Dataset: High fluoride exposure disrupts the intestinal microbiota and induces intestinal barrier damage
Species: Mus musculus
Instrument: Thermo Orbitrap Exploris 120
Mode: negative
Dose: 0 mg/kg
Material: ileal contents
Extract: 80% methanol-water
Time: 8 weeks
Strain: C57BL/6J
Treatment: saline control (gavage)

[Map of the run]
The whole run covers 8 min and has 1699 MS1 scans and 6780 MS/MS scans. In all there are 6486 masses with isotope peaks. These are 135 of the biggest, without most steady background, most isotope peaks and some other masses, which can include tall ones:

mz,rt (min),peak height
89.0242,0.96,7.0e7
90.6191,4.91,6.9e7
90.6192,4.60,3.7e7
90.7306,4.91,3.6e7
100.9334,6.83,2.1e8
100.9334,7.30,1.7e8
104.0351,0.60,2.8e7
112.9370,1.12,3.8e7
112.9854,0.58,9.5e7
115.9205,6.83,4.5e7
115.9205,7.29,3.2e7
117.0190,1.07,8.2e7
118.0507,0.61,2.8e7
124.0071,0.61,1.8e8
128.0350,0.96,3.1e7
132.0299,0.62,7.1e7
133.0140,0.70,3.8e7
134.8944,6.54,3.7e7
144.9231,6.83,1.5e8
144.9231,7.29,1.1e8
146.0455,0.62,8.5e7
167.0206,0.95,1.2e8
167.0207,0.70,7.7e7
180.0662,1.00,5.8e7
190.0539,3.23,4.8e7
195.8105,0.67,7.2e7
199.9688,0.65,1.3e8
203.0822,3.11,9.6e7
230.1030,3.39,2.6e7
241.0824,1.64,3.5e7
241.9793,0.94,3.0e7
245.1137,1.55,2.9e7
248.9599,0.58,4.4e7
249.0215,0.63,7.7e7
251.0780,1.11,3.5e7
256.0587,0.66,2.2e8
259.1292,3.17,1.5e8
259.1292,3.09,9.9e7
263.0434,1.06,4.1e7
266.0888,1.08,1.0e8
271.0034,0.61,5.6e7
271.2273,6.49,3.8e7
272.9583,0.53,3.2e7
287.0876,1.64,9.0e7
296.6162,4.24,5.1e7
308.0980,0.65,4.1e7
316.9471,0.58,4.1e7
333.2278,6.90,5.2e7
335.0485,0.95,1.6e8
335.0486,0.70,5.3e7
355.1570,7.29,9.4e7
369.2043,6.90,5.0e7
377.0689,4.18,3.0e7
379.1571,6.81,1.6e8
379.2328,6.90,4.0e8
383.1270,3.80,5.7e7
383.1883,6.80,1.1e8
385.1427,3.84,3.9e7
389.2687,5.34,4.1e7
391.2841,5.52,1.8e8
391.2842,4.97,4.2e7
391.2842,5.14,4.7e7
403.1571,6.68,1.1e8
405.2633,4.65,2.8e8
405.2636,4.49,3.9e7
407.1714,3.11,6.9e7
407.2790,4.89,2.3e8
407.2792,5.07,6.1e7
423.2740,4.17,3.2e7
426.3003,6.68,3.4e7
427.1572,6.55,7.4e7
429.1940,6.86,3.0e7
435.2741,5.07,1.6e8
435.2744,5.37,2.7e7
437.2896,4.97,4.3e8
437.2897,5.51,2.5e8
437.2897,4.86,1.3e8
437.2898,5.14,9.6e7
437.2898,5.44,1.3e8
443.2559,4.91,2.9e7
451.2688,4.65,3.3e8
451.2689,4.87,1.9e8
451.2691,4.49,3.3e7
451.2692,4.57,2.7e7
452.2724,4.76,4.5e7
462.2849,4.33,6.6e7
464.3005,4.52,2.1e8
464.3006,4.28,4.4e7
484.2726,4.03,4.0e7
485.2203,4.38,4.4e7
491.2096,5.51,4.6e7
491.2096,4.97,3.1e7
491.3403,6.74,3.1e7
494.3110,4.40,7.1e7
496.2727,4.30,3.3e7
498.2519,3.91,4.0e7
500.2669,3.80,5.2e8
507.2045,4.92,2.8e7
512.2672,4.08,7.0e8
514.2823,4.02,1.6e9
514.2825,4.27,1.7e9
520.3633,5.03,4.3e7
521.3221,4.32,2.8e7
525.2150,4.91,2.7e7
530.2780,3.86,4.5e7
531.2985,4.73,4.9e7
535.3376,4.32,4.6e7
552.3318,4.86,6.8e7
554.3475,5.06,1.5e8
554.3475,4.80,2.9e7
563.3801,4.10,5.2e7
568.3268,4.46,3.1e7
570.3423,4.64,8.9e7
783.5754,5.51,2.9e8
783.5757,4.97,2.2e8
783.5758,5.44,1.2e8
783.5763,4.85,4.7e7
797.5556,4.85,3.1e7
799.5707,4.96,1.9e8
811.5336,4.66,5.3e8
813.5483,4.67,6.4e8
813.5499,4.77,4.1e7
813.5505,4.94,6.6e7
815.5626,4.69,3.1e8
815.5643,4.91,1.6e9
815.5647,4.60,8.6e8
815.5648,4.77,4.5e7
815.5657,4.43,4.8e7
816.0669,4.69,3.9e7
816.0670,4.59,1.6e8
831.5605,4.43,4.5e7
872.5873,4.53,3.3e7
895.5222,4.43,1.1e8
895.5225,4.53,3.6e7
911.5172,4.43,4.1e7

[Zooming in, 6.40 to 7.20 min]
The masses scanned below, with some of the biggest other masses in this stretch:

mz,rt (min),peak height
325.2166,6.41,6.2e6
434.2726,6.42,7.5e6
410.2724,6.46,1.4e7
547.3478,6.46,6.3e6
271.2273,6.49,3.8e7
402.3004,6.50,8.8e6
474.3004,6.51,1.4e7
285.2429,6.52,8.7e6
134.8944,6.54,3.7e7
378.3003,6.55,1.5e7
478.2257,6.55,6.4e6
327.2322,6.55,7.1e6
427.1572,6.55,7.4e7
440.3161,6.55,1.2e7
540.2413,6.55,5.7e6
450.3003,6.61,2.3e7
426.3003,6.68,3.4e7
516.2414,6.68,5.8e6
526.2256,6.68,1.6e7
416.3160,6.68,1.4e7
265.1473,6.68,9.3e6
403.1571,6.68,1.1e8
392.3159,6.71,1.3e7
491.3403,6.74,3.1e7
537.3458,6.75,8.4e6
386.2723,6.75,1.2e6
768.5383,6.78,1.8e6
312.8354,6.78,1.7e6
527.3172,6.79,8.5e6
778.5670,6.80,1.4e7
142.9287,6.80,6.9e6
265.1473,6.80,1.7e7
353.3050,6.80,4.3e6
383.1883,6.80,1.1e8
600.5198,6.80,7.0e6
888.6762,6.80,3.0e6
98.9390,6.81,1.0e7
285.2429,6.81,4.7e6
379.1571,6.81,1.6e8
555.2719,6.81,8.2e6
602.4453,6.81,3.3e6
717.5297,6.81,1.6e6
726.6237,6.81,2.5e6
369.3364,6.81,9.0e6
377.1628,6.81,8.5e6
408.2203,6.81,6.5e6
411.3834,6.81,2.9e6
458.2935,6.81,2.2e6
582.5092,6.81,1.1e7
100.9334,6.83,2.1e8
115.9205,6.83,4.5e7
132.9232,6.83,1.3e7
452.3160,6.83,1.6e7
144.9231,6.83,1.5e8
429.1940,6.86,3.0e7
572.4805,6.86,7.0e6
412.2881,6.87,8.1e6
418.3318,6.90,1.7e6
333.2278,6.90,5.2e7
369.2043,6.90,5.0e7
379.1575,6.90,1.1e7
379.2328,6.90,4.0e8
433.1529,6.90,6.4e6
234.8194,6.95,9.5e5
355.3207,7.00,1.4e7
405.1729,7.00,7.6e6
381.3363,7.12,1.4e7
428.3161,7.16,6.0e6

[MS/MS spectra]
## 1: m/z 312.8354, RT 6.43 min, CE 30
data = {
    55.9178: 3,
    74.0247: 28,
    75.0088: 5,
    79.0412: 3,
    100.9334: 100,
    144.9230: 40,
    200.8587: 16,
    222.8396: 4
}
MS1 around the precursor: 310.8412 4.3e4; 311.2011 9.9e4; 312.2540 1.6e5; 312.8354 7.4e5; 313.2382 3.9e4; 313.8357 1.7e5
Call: Likely inorganic or metal-containing ion. Confidence 0.80.

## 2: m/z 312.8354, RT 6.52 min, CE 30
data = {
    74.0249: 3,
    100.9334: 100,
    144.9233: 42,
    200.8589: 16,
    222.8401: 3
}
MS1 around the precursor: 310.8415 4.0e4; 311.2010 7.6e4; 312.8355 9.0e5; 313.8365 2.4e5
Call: Likely inorganic or metal-containing ion. Confidence 0.80.

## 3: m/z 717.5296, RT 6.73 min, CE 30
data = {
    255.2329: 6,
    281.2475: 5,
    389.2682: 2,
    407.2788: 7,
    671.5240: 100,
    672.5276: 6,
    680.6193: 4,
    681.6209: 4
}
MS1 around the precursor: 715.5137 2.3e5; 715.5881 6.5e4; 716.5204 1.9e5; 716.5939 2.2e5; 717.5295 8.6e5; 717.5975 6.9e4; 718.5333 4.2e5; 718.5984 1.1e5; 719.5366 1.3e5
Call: Ion formula probably C43H73O8-. Confidence 0.84.
Peak assignments: 255.2329 C16H31O2- | 281.2475 C18H33O2- | 407.2788 C24H39O5- | 671.5240 C42H71O6- loss of CH2O2

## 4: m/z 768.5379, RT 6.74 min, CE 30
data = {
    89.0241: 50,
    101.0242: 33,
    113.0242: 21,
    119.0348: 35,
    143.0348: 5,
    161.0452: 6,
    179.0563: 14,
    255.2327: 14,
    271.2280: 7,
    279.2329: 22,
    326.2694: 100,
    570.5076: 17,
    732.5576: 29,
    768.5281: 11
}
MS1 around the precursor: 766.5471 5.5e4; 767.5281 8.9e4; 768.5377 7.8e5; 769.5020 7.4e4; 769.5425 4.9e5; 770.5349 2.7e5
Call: Likely formula C40H79NO10 ([M+Cl]-, ion C40H79ClNO10-). Confidence 0.92.
Peak assignments: 89.0241 C3H5O3- | 101.0242 C4H5O3- | 113.0242 C5H5O3- | 119.0348 C4H7O4- | 143.0348 C6H7O4- | 161.0452 C6H9O5- | 179.0563 C6H11O6- | 255.2327 C16H31O2- | 271.2280 C16H31O3- | 279.2329 C18H31O2- | 326.2694 C19H36NO3- | 570.5076 C34H68NO5- loss of C6H11ClO5

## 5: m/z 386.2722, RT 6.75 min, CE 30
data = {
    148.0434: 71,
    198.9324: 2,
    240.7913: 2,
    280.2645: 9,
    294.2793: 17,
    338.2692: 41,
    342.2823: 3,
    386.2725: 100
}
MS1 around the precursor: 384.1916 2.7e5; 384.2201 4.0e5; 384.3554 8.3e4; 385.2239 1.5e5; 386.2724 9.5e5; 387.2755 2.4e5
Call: [M-H]- of C21H41NO3S: Met-C16:0, CCCCCCCCCCCCCCCC(=O)NC(CCSC)C(=O)O, or an isomer much like it. Confidence 0.94.
Peak assignments: 148.0434 C5H10NO2S- | 280.2645 C18H34NO- loss of C3H6O2S | 294.2793 C19H36NO- loss of C2H4O2S | 338.2692 C20H36NO3- loss of CH4S | 342.2823 C20H40NOS- loss of CO2 | 386.2725 precursor

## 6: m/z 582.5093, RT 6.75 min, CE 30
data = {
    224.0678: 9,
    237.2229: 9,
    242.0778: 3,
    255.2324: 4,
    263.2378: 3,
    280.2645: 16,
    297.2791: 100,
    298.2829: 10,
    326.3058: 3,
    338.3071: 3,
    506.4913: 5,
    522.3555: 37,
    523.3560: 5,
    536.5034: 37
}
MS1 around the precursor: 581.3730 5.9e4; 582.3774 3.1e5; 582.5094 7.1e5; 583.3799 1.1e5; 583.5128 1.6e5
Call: The ion is C35H68NO5-. Confidence 1.00.
Peak assignments: 255.2324 C16H31O2- | 280.2645 C18H34NO- | 297.2791 C19H37O2- | 536.5034 C34H66NO3- loss of CH2O2

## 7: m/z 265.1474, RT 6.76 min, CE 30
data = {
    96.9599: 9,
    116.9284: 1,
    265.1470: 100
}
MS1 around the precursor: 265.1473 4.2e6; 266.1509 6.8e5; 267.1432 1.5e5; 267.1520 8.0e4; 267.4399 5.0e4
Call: [M-H]- of C12H26O4S: Dodecyl sulfate, CCCCCCCCCCCCOS(=O)(=O)O, or an isomer much like it. Confidence 0.91.
Peak assignments: 96.9599 HO4S- loss of C12H24 | 265.1470 precursor

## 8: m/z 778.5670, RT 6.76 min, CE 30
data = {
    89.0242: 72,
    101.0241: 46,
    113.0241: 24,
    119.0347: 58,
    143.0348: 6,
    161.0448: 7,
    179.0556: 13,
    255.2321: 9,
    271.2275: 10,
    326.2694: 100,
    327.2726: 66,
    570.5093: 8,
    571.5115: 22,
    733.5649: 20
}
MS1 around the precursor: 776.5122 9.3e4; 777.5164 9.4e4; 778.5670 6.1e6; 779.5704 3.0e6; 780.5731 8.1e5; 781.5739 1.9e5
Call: Comes out with scan 4, and together they fit one molecule, C40H79NO10, as [M+Cl]- there and [M+HCOO]- here. The ion is then C41H80NO12-.
Peak assignments: 89.0242 C3H5O3- | 101.0241 C4H5O3- | 113.0241 C5H5O3- | 119.0347 C4H7O4- | 143.0348 C6H7O4- | 161.0448 C6H9O5- | 179.0556 C6H11O6- | 255.2321 C16H31O2- | 271.2275 C16H31O3- | 326.2694 C19H36NO3- | 570.5093 C34H68NO5-

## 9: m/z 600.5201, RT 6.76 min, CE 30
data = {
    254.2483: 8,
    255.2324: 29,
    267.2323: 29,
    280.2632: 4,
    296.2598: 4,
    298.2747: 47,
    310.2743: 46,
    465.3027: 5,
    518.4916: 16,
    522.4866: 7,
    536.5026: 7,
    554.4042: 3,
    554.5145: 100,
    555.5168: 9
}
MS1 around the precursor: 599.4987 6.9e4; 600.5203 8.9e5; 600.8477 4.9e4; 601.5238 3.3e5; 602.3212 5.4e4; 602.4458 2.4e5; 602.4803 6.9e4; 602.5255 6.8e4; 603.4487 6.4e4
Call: The ion is C35H70NO6-. Confidence 1.00. Class: Sphingolipids.
Peak assignments: 254.2483 C16H32NO- | 255.2324 C16H31O2- | 267.2323 C17H31O2- | 296.2598 C18H34NO2- | 298.2747 C18H36NO2- | 310.2743 C19H36NO2- | 518.4916 C34H64NO2- | 522.4866 C33H64NO3- loss of C2H6O3 | 536.5026 C34H66NO3- loss of CH2O2 + H2O | 554.5145 C34H68NO4- loss of CH2O2

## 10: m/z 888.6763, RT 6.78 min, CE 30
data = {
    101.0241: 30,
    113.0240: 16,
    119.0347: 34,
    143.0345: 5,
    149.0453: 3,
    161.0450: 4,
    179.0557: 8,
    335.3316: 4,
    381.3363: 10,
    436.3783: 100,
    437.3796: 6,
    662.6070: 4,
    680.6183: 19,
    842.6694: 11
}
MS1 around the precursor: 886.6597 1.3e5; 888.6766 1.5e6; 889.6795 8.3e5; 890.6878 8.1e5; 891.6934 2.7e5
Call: The ion is C49H94NO12-. Confidence 0.99.
Peak assignments: 101.0241 C4H5O3- | 113.0240 C5H5O3- | 119.0347 C4H7O4- | 143.0345 C6H7O4- | 161.0450 C6H9O5- | 179.0557 C6H11O6- | 335.3316 C23H43O- | 381.3363 C24H45O3- | 436.3783 C27H50NO3- | 662.6070 C42H80NO4- | 680.6183 C42H82NO5- | 842.6694 C48H92NO10- loss of CH2O2

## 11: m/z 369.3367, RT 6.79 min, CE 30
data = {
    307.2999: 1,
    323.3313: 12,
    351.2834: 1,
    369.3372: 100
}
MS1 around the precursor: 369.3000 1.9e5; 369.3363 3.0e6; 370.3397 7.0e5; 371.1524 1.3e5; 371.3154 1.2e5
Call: The ion is C23H45O3-. Confidence 1.00.
Peak assignments: 307.2999 C21H39O- loss of C2H6O2 | 323.3313 C22H43O- loss of CH2O2 | 369.3372 precursor

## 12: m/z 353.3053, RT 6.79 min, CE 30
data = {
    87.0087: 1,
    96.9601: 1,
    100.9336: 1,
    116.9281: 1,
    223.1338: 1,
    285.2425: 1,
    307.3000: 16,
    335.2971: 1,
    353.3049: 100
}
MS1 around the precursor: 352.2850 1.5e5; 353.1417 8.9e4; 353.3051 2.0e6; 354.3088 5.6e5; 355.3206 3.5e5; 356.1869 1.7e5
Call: The ion is C22H41O3-. Confidence 0.99.
Peak assignments: 87.0087 C3H3O3- | 285.2425 C17H33O3- loss of C5H8 | 307.3000 C21H39O- loss of CH2O2 | 353.3049 precursor

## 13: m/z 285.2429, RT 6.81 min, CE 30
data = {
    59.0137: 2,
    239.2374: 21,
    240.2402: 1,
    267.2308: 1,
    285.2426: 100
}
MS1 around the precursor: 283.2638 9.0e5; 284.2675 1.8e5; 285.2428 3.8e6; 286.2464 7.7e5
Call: The ion is C17H33O3-. Confidence 1.00.
Peak assignments: 59.0137 C2H3O2- | 239.2374 C16H31O- loss of CH2O2 | 285.2426 precursor

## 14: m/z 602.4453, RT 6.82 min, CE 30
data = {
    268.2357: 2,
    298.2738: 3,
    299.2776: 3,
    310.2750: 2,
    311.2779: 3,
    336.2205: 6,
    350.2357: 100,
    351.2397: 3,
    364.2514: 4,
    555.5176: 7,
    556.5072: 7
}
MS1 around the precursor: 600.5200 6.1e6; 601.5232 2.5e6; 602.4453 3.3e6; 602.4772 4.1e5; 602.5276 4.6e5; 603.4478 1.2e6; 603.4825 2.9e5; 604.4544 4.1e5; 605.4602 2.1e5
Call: Likely formula C33H65NO6S ([M-H]-, ion C33H64NO6S-). Confidence 0.91.
Peak assignments: 336.2205 C16H34NO4S- | 350.2357 C17H36NO4S- | 364.2514 C18H38NO4S-

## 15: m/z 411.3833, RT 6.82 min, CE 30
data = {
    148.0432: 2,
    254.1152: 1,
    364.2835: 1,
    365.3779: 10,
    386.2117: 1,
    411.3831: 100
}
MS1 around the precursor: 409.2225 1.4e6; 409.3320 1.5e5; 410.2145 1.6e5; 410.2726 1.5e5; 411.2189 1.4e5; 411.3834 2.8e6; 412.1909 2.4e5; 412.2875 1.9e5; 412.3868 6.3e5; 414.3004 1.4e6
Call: The ion is C26H51O3-. Confidence 1.00.
Peak assignments: 365.3779 C25H49O- loss of CH2O2 | 411.3831 precursor

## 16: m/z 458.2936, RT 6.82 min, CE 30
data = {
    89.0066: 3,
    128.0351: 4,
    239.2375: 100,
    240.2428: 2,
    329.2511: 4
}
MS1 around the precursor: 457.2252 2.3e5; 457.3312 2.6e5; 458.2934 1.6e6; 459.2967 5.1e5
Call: The ion is C24H44NO5S-. This ion alone may not settle the call. Confidence 0.93.
Peak assignments: 128.0351 C5H6NO3- | 239.2375 C16H31O-

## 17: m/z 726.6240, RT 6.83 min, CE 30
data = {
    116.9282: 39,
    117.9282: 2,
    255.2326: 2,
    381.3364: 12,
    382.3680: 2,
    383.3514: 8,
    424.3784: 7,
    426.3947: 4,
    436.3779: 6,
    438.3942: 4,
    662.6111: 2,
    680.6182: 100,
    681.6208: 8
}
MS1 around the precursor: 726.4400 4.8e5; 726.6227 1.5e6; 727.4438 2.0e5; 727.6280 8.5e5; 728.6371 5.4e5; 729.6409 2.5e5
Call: The ion is C43H84NO7-. Confidence 1.00.
Peak assignments: 381.3364 C24H45O3- | 383.3514 C24H47O3- | 424.3784 C26H50NO3- | 426.3947 C26H52NO3- | 436.3779 C27H50NO3- | 438.3942 C27H52NO3- | 680.6182 C42H82NO5- loss of CH2O2

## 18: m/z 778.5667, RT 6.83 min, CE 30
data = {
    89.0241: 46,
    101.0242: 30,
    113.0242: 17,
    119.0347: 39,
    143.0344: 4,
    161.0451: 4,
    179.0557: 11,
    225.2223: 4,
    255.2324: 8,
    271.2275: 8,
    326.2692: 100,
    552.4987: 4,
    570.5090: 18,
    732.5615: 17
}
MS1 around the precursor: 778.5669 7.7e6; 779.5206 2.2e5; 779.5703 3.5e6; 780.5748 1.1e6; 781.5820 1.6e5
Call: Comes out with scan 4, and the two masses fit one molecule, C40H79NO10, as [M+Cl]- there and [M+HCOO]- here. So this ion is probably C41H80NO12-.
Peak assignments: 89.0241 C3H5O3- | 101.0242 C4H5O3- | 113.0242 C5H5O3- | 119.0347 C4H7O4- | 143.0344 C6H7O4- | 161.0451 C6H9O5- | 179.0557 C6H11O6- | 255.2324 C16H31O2- | 271.2275 C16H31O3- | 326.2692 C19H36NO3- | 570.5090 C34H68NO5- | 732.5615 C40H78NO10- loss of CH2O2

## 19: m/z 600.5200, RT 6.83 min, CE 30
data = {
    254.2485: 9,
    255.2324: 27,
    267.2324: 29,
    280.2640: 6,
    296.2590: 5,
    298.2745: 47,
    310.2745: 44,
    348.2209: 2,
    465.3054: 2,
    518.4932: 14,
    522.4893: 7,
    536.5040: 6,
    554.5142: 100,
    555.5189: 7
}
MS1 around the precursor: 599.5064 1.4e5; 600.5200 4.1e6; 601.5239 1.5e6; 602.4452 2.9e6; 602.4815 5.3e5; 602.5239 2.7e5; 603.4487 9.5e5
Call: The ion is C35H70NO6-. Confidence 1.00. Class: Sphingolipids.
Peak assignments: 254.2485 C16H32NO- | 255.2324 C16H31O2- | 267.2324 C17H31O2- | 280.2640 C18H34NO- | 296.2590 C18H34NO2- | 298.2745 C18H36NO2- | 310.2745 C19H36NO2- | 518.4932 C34H64NO2- | 522.4893 C33H64NO3- loss of C2H6O3 | 536.5040 C34H66NO3- loss of CH2O2 + H2O | 554.5142 C34H68NO4- loss of CH2O2

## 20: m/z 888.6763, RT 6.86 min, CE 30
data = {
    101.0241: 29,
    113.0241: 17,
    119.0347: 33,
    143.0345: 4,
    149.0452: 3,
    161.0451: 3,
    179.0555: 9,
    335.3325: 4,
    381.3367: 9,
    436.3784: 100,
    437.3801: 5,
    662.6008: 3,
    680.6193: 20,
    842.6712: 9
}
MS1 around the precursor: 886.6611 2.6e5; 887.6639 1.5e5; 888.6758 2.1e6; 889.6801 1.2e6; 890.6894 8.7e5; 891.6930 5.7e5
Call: The ion is C49H94NO12-. Confidence 0.99.
Peak assignments: 101.0241 C4H5O3- | 113.0241 C5H5O3- | 119.0347 C4H7O4- | 179.0555 C6H11O6- | 381.3367 C24H45O3- | 436.3784 C27H50NO3- | 680.6193 C42H82NO5- | 842.6712 C48H92NO10- loss of CH2O2

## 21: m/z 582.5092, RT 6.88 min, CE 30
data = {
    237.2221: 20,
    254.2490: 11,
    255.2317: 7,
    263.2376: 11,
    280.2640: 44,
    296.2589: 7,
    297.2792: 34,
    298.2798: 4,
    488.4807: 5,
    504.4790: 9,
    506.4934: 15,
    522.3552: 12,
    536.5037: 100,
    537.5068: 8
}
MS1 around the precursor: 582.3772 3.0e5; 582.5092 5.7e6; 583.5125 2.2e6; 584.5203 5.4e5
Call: The ion is C35H68NO5-. Confidence 1.00. Class: Sphingolipids.
Peak assignments: 237.2221 C16H29O- | 254.2490 C16H32NO- | 255.2317 C16H31O2- | 263.2376 C18H31O- | 280.2640 C18H34NO- | 296.2589 C18H34NO2- | 297.2792 C19H37O2- | 504.4790 C33H62NO2- loss of C2H6O3 | 506.4934 C33H64NO2- loss of C2H4O3 | 536.5037 C34H66NO3- loss of CH2O2

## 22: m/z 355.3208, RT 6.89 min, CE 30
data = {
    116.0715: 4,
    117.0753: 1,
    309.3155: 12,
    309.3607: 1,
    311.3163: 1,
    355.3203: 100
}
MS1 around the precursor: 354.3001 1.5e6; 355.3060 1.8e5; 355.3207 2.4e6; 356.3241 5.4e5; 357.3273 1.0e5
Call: The ion is C22H43O3-. Confidence 1.00. Class: Fatty Acyls.
Peak assignments: 309.3155 C21H41O- loss of CH2O2 | 355.3203 precursor

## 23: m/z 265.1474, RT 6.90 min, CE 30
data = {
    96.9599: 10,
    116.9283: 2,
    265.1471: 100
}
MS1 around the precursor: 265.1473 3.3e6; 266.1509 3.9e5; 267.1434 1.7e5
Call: [M-H]- of C12H26O4S: Dodecyl sulfate, CCCCCCCCCCCCOS(=O)(=O)O, or an isomer much like it. Confidence 0.91. Class: Organic sulfuric acids and derivatives.
Peak assignments: 96.9599 HO4S- loss of C12H24 | 265.1471 precursor

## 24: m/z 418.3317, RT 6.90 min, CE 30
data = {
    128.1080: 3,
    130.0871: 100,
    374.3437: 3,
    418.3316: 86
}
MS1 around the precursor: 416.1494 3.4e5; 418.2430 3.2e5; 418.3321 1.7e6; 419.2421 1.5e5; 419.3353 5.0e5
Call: Likely formula C26H45NO3 ([M-H]-, ion C26H44NO3-). Confidence 0.88.
Peak assignments: 130.0871 C6H12NO2- | 418.3316 precursor

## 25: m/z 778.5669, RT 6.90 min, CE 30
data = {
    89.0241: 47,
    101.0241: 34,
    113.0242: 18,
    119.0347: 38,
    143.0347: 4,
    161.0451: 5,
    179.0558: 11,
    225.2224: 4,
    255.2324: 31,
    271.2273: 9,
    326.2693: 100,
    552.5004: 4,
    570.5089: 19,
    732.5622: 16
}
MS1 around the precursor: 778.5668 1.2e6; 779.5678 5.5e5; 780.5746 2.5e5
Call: Comes out with scan 4, and the two masses fit one molecule, C40H79NO10, as [M+Cl]- there and [M+HCOO]- here. That would make the ion C41H80NO12-.
Peak assignments: 89.0241 C3H5O3- | 101.0241 C4H5O3- | 113.0242 C5H5O3- | 119.0347 C4H7O4- | 143.0347 C6H7O4- | 161.0451 C6H9O5- | 179.0558 C6H11O6- | 225.2224 C15H29O- | 255.2324 C16H31O2- | 271.2273 C16H31O3- | 326.2693 C19H36NO3- | 570.5089 C34H68NO5- | 732.5622 C40H78NO10- loss of CH2O2

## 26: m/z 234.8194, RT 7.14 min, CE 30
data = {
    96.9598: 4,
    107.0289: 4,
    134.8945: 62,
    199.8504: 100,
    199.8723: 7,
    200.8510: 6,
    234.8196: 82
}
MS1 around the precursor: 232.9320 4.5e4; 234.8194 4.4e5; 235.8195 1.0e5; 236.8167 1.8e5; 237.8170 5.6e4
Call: Likely inorganic or metal-containing ion. Confidence 0.80.

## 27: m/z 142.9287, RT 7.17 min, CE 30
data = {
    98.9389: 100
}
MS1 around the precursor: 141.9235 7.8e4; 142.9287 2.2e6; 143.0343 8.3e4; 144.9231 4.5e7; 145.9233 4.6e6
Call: Likely inorganic or metal-containing ion. This scan alone may not settle the call. Confidence 0.76.

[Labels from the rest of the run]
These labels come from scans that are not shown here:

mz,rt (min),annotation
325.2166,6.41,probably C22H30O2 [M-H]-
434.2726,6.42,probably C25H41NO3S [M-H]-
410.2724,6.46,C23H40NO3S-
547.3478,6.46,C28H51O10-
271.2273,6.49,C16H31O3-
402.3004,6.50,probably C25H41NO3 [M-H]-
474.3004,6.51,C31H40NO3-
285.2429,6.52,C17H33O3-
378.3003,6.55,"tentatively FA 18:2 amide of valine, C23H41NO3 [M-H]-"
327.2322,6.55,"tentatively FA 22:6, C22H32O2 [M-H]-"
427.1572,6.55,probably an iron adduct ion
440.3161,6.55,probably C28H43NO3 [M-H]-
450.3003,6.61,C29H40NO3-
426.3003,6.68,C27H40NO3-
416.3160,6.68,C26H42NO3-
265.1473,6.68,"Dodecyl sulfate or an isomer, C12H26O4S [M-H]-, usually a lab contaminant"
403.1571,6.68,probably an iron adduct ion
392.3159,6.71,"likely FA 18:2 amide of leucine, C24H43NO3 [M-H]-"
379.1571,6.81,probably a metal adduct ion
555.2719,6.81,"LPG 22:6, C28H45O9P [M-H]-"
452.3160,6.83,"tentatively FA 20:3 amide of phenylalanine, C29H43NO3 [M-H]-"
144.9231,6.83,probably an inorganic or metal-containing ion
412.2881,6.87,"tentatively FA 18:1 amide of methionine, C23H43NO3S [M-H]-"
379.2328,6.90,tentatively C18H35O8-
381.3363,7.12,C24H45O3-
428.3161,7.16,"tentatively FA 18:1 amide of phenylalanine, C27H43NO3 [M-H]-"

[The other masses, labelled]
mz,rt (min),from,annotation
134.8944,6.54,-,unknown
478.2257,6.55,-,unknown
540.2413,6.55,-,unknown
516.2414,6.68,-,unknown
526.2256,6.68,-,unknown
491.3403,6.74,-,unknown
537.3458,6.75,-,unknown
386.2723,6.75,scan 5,"Met-C16:0 or an isomer, C21H41NO3S [M-H]-"
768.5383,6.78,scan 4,probably C40H79NO10 [M+Cl]-
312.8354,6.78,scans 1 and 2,probably an inorganic or metal-containing ion
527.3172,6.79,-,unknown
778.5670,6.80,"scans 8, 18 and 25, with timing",probably [M+HCOO]- of the molecule that gives 768.5383 (C40H79NO10)
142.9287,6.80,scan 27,probably an inorganic or metal-containing ion
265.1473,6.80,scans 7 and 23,"Dodecyl sulfate or an isomer, C12H26O4S [M-H]-, usually a lab contaminant"
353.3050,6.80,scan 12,C22H41O3-
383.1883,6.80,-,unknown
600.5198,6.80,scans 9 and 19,C35H70NO6-
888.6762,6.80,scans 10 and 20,C49H94NO12-
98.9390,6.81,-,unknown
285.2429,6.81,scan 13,C17H33O3-
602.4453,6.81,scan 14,probably C33H65NO6S [M-H]-
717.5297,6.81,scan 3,tentatively C43H73O8-
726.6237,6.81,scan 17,C43H84NO7-
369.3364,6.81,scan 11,C23H45O3-
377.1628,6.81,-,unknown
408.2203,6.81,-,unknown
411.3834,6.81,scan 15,C26H51O3-
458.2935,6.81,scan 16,probably C24H44NO5S-
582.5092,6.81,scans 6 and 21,C35H68NO5-
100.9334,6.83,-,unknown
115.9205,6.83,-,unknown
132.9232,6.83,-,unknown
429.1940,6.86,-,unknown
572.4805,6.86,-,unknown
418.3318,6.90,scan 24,probably C26H45NO3 [M-H]-
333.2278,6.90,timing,probably [M-H]- of the molecule that gives 379.2328 (tentatively C17H34O6)
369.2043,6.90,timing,probably [M+Cl]- of the molecule that gives 379.2328 (tentatively C17H34O6)
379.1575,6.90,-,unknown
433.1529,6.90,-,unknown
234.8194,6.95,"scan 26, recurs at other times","probably an inorganic or metal-containing ion (perhaps background, or a peak's tail)"
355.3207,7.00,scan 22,C22H43O3-
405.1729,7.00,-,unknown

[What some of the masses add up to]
- At 6.78 min, 2 masses probably come from one molecule, C40H79NO10: 768.5383 [M+Cl]- and 778.5670 [M+HCOO]-.
- At 6.90 min, 3 masses probably come from one molecule, C17H34O6: 379.2328 [M+HCOO]-, 333.2278 [M-H]- and 369.2043 [M+Cl]-.